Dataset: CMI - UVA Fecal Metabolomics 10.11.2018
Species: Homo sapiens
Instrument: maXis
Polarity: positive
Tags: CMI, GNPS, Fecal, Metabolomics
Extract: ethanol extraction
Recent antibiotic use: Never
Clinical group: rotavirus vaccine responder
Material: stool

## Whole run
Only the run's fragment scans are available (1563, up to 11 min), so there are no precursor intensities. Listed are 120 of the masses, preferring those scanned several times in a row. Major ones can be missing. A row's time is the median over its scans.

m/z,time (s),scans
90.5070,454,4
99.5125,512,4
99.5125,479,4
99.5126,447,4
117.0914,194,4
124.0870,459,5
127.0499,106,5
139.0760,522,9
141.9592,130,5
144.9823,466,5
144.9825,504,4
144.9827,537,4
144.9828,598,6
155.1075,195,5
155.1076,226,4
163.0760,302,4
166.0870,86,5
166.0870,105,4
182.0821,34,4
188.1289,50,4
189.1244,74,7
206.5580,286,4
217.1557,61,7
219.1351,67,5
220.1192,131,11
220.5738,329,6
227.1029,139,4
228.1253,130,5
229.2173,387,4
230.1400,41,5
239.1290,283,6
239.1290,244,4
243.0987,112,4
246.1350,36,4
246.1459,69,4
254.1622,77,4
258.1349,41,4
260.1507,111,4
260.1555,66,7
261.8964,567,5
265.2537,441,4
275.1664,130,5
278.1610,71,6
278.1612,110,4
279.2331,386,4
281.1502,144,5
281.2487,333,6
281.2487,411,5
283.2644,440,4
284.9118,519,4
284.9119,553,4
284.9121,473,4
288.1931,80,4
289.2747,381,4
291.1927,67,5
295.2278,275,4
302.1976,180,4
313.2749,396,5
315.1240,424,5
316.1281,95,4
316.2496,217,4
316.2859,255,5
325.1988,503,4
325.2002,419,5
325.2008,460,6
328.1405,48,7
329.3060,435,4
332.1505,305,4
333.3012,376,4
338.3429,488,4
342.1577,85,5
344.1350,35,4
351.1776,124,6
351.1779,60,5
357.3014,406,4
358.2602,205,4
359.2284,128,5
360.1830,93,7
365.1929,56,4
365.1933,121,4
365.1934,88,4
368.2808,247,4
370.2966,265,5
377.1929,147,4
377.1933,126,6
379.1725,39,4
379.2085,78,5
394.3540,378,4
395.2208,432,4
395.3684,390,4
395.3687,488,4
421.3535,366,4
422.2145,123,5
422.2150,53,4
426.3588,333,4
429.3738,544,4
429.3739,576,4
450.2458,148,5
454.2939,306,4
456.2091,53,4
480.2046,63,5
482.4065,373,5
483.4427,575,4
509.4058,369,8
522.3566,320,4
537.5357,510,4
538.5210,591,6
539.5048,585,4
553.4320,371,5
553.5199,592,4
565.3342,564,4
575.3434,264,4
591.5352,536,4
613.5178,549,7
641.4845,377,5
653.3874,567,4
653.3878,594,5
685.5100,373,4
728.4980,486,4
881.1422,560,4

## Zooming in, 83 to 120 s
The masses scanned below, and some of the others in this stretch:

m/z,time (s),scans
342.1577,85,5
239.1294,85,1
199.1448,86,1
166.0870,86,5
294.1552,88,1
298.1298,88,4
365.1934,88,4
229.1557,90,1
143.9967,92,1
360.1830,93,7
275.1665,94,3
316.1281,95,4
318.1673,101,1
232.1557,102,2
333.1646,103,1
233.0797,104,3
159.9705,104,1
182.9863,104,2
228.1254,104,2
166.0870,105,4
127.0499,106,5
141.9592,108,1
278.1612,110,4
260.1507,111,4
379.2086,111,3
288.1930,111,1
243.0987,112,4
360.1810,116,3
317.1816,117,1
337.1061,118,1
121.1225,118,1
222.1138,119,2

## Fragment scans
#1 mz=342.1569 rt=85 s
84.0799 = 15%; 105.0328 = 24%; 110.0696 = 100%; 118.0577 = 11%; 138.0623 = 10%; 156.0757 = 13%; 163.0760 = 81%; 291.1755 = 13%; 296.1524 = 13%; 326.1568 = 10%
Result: Best ion formula, uncertain: C17H20N5O3+. A better scan would help confirm this.

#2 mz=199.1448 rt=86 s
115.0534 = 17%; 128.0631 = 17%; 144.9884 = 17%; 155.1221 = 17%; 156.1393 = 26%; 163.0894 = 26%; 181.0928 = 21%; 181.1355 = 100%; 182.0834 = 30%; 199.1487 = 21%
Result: Best ion formula, uncertain: C10H19N2O2+. Much of the strong signal is not assigned to this ion.

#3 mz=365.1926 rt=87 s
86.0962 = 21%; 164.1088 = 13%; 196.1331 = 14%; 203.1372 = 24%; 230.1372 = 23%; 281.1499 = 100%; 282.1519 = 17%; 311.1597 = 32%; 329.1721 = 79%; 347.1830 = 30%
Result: C15H29N2O8+; most likely C15H28N2O8 as [M+H]+. No structure assigned. Estimated probability 0.92.
Peaks: 86.0962 C5H12N+; 196.1331 C11H18NO2+ (loss of C4H11NO6); 281.1499 C14H21N2O4+; 311.1597 C15H23N2O5+ (loss of 3 H2O); 329.1721 C15H25N2O6+ (loss of 2 H2O); 347.1830 C15H27N2O7+ (loss of H2O)

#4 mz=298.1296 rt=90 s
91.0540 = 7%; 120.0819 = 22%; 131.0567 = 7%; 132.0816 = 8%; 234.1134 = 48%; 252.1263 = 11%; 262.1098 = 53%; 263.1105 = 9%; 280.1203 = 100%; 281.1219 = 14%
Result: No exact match. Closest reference: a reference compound, O=CC(NC(Cc1ccccc1)C(=O)O)C(O)C(O)C(O)CO ([M+H]+ 328.1391), shifted by -30.0106 (-CH2O). So [M+H]+ of C14H19NO6. The link is tentative.
Peaks: 91.0540 C7H7+; 120.0819 C8H10N+ (loss of C6H10O6); 132.0816 C9H10N+ (loss of C5H10O6); 234.1134 C13H16NO3+ (loss of CH2O2 + H2O); 262.1098 C14H16NO4+ (loss of 2 H2O); 280.1203 C14H18NO5+ (loss of H2O)

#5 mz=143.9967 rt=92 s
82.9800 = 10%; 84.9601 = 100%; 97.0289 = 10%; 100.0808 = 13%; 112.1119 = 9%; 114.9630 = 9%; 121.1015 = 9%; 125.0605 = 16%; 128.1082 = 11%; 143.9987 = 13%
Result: No confident match or formula.

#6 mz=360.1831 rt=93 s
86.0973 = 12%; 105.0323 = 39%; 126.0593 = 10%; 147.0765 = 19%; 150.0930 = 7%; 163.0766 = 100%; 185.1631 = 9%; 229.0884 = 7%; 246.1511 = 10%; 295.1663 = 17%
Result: Best ion formula, uncertain: C20H26NO5+. Estimated probability 0.57.
Peaks: 86.0973 C5H12N+; 163.0766 C10H11O2+ (loss of C10H15NO3); 246.1511 C15H20NO2+ (loss of C5H6O3)

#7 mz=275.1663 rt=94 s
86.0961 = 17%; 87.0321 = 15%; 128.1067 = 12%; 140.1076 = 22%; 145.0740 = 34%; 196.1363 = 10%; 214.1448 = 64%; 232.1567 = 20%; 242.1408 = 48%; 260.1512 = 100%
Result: No annotation.

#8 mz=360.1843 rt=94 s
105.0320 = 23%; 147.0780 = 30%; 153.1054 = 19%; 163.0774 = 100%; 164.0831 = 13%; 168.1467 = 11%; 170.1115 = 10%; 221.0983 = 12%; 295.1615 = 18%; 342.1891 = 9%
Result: Best ion formula, uncertain: C20H26NO5+. A better scan would help confirm this. Much of the strong signal is not assigned to this ion.

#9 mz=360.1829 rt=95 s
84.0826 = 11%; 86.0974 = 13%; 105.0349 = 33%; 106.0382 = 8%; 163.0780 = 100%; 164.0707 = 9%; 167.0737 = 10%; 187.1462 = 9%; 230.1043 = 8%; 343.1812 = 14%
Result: C20H26NO5+; most likely C20H25NO5 as [M+H]+. No structure assigned. Much of the strong signal is not assigned to this ion.

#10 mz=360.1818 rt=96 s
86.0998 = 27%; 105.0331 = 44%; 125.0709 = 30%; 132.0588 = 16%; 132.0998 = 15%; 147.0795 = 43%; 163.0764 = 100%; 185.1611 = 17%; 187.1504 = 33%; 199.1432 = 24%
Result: Best ion formula, uncertain: C20H26NO5+. A better scan would help confirm this.

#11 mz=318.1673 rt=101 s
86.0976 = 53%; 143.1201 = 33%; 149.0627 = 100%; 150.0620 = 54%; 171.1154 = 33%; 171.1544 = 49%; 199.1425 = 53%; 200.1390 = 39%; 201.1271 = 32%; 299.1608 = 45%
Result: Best ion formula, uncertain: C13H24N3O6+. This spectrum alone may not be enough to confirm it.

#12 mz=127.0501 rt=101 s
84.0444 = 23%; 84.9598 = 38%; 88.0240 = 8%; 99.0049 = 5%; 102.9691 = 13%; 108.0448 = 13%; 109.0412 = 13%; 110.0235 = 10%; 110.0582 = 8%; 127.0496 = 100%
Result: Best ion formula, uncertain: C5H7N2O2+. A better scan would help confirm this.

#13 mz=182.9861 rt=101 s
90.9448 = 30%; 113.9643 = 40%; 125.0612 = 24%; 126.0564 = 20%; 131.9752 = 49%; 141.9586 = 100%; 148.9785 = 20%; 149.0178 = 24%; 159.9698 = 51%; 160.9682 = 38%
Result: Reads as inorganic or metal-containing ion. A better scan would help confirm this. Estimated probability 0.77.

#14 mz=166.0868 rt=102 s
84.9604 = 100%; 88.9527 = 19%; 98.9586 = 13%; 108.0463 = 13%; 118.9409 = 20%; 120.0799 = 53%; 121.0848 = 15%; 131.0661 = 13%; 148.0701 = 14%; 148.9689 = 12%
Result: C9H12NO2+; most likely C9H11NO2 as [M+H]+. No structure assigned. Much of the strong signal is not assigned to this ion.

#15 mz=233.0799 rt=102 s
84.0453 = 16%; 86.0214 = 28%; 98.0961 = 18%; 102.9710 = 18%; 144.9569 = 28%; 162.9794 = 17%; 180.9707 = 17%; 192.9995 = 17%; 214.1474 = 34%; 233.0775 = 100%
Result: Low-mass fragments fit 98.0961 C6H12N+, 84.0453 C4H6NO+. Possible markers: 84.0453 (glutamate or glutamine fragment).

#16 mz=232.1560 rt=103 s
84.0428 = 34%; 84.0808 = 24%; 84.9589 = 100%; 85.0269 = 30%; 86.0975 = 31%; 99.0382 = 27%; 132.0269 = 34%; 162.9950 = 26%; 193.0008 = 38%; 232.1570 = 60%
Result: Neutral losses: C6H10O4 to 86.0975. Low-mass fragments fit 86.0975 C5H12N+, 84.0808 C5H10N+. Possible markers: 86.0975 (leucine or isoleucine immonium), 84.0808 (lysine or pipecolate immonium).

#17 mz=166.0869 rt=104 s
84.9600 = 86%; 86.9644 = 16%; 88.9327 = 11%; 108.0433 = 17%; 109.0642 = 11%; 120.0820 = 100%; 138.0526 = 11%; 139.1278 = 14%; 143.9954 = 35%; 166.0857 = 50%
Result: Likely Phenylalanine, NC(Cc1ccccc1)C(=O)O or a close isomer (C9H11NO2, [M+H]+).

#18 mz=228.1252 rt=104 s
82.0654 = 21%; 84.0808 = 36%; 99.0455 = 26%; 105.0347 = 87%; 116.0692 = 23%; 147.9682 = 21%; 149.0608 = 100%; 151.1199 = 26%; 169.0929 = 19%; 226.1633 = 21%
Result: Best ion formula, uncertain: C11H18NO4+. A better scan would help confirm this.

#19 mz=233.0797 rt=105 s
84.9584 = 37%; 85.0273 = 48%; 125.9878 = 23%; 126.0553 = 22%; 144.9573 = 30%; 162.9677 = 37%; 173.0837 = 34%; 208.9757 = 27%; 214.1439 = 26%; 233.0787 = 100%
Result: The ion is C11H14NaO4+. This ion alone may not settle the call. Much of the strong signal is not assigned to this ion.

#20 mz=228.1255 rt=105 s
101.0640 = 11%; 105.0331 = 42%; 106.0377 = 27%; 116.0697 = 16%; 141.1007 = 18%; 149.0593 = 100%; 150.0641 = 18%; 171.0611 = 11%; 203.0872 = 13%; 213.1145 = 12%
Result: Best ion formula, uncertain: C11H18NO4+. A better scan would help confirm this. Estimated probability 0.85.
Peaks: 105.0331 C7H5O+; 149.0593 C9H9O2+

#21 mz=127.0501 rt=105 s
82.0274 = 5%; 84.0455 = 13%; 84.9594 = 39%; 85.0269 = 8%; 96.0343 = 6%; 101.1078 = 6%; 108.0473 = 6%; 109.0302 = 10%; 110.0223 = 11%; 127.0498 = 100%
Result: Best ion formula, uncertain: C5H7N2O2+. A better scan would help confirm this.

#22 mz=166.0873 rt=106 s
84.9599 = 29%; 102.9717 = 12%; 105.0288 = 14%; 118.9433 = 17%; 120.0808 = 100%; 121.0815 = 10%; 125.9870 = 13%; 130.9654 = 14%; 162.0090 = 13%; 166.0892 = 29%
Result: C9H12NO2+; most likely C9H11NO2 as [M+H]+. No structure assigned. Much of the strong signal is not assigned to this ion.

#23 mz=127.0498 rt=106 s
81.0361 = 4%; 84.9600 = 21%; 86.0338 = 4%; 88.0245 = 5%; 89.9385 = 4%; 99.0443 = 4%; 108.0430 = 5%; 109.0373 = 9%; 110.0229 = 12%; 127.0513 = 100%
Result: Best ion formula, uncertain: C5H7N2O2+. A better scan would help confirm this.

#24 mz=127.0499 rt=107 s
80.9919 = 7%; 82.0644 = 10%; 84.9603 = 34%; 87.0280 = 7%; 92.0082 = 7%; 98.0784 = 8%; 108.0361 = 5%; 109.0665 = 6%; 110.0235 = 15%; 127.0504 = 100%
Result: Best ion formula, uncertain: C5H7N2O2+. A better scan would help confirm this.

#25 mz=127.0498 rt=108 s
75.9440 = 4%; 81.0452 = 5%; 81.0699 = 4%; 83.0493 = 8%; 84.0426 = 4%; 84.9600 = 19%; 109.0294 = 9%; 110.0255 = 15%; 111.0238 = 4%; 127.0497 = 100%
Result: Best ion formula, uncertain: C5H7N2O2+. A better scan would help confirm this.

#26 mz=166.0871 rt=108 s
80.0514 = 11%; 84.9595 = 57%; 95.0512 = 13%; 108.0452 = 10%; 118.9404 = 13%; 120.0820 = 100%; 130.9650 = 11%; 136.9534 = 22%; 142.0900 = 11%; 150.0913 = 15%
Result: C9H12NO2+; most likely C9H11NO2 as [M+H]+. No structure assigned. Much of the strong signal is not assigned to this ion.

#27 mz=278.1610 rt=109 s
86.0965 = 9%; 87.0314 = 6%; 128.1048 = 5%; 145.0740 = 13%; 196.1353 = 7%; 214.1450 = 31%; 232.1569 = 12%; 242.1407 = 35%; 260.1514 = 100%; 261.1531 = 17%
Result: C12H24NO6+; most likely C12H23NO6 as [M+H]+. No structure assigned. Estimated probability 0.98.
Peaks: 86.0965 C5H12N+ (loss of C7H12O6); 214.1450 C11H20NO3+ (loss of CH2O2 + H2O); 242.1407 C12H20NO4+ (loss of 2 H2O); 260.1514 C12H22NO5+ (loss of H2O)

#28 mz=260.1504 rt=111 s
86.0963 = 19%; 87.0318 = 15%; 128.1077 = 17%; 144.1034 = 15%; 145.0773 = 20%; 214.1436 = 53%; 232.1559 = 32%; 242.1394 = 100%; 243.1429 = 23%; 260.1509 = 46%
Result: Appears at about the same time as scan 27, and the two masses fit one molecule, C12H23NO6, as [M+H]+ there and [M+H-H2O]+ here. That would make the ion C12H22NO5+.
Peaks: 86.0963 C5H12N+ (loss of C7H10O5); 128.1077 C7H14NO+ (loss of C5H8O4); 144.1034 C7H14NO2+ (loss of C5H8O3); 214.1436 C11H20NO3+ (loss of CH2O2); 232.1559 C11H22NO4+ (loss of CO); 242.1394 C12H20NO4+ (loss of H2O); 260.1509 C12H22NO5+ (precursor)

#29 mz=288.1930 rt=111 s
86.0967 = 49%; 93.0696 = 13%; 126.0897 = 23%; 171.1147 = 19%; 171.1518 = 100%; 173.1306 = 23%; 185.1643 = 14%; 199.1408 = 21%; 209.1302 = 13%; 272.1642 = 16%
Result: Low-mass fragments fit 93.0696 C7H9+, 86.0967 C5H12N+. Possible markers: 86.0967 (leucine or isoleucine immonium).

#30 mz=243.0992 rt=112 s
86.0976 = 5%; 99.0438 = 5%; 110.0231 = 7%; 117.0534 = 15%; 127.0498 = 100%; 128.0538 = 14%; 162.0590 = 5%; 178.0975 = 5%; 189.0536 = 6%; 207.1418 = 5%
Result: C10H15N2O5+; most likely C10H14N2O5 as [M+H]+. No structure assigned. Estimated probability 0.90.
Structure candidates for C10H14N2O5 [M+H]+, most likely first: 11% Thymidine, Cc1cn(C2CC(O)C(CO)O2)c(=O)[nH]c1=O; 89% none of these
Peaks: 86.0976 C5H12N+ (loss of C5H3NO5); 99.0438 C5H7O2+ (loss of C5H8N2O3); 110.0231 C5H4NO2+ (loss of C5H11NO3); 127.0498 C5H7N2O2+ (loss of C5H8O3)

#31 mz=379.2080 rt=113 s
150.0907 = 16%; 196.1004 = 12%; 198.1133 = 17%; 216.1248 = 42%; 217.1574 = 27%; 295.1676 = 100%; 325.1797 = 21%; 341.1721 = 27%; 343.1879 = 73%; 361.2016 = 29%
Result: C16H31N2O8+; most likely C16H30N2O8 as [M+H]+. No structure assigned. Estimated probability 0.94. Likely class: Carboxylic acids and derivatives.
Structure candidates for C16H30N2O8 [M+H]+, most likely first: 15% CC(C)C(NC(=O)C(NCC(=O)C(O)C(O)C(O)CO)C(C)C)C(=O)O (in silico); 4% CC(C)C(NC(=O)C(NCC1(O)OCC(O)C(O)C1O)C(C)C)C(=O)O (in silico); 81% none of these
Peaks: 196.1004 C13H12N2+•; 198.1133 C10H16NO3+ (loss of C6H15NO5); 216.1248 C10H18NO4+ (loss of C6H13NO4); 295.1676 C15H23N2O4+; 343.1879 C16H27N2O6+ (loss of 2 H2O)

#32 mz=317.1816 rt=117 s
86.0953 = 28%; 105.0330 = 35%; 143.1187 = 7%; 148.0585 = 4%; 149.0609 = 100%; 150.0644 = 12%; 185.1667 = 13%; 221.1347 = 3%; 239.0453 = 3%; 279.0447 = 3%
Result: Best ion formula, uncertain: C13H25N4O5+. This spectrum alone may not be enough to confirm it. Estimated probability 0.54.
Peaks: 105.0330 C7H5O+; 143.1187 C7H15N2O+ (loss of C6H10N2O4); 149.0609 C9H9O2+; 185.1667 C10H21N2O+ (loss of C3H4N2O4)

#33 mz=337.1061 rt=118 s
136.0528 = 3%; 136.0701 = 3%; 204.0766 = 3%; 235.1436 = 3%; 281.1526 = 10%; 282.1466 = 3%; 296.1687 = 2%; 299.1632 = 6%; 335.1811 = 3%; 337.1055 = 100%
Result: Best ion formula, uncertain: C18H18NaO5+. This ion alone may not settle the call.

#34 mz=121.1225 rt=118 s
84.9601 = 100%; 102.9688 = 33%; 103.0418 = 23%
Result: The ion is C6H17O2+. This ion alone may not settle the call. Much of the strong signal is not assigned to this ion.

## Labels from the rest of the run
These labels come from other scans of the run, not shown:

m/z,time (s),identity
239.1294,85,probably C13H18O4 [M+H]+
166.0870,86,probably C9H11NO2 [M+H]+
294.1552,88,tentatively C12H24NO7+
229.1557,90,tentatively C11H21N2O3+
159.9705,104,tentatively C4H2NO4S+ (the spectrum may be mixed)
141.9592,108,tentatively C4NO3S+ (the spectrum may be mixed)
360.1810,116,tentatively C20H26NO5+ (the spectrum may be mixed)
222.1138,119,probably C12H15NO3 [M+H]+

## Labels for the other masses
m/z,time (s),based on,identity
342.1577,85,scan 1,tentatively C17H20N5O3+
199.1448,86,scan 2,tentatively C10H19N2O2+ (the spectrum may be mixed)
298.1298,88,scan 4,probably C14H19NO6 [M+H]+
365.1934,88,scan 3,probably C15H28N2O8 [M+H]+
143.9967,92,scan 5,unknown
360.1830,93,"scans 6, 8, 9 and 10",probably C20H25NO5 [M+H]+ (the spectrum may be mixed)
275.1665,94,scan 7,unknown
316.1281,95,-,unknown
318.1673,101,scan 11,tentatively C13H24N3O6+
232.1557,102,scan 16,unknown
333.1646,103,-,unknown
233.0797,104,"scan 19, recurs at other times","probably C11H14NaO4+ (the spectrum may be mixed) (perhaps background, or a peak's tail)"
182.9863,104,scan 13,probably an inorganic or metal-containing ion
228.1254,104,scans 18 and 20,tentatively C11H18NO4+
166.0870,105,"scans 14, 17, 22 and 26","likely Phenylalanine or an isomer, C9H11NO2 [M+H]+"
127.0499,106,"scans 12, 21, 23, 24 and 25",tentatively C5H7N2O2+
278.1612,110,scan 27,probably C12H23NO6 [M+H]+
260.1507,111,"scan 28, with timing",probably [M+H-H2O]+ of the molecule that gives 278.1612 (C12H23NO6)
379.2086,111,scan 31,probably C16H30N2O8 [M+H]+
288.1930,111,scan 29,unknown
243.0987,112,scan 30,probably C10H14N2O5 [M+H]+
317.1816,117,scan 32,tentatively C13H25N4O5+
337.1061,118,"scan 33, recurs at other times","tentatively C18H18NaO5+ (perhaps background, or a peak's tail)"
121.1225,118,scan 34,probably C6H17O2+ (the spectrum may be mixed)

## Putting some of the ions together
- At 110 s, 2 masses probably come from one molecule, C12H23NO6: 278.1612 [M+H]+ and 260.1507 [M+H-H2O]+.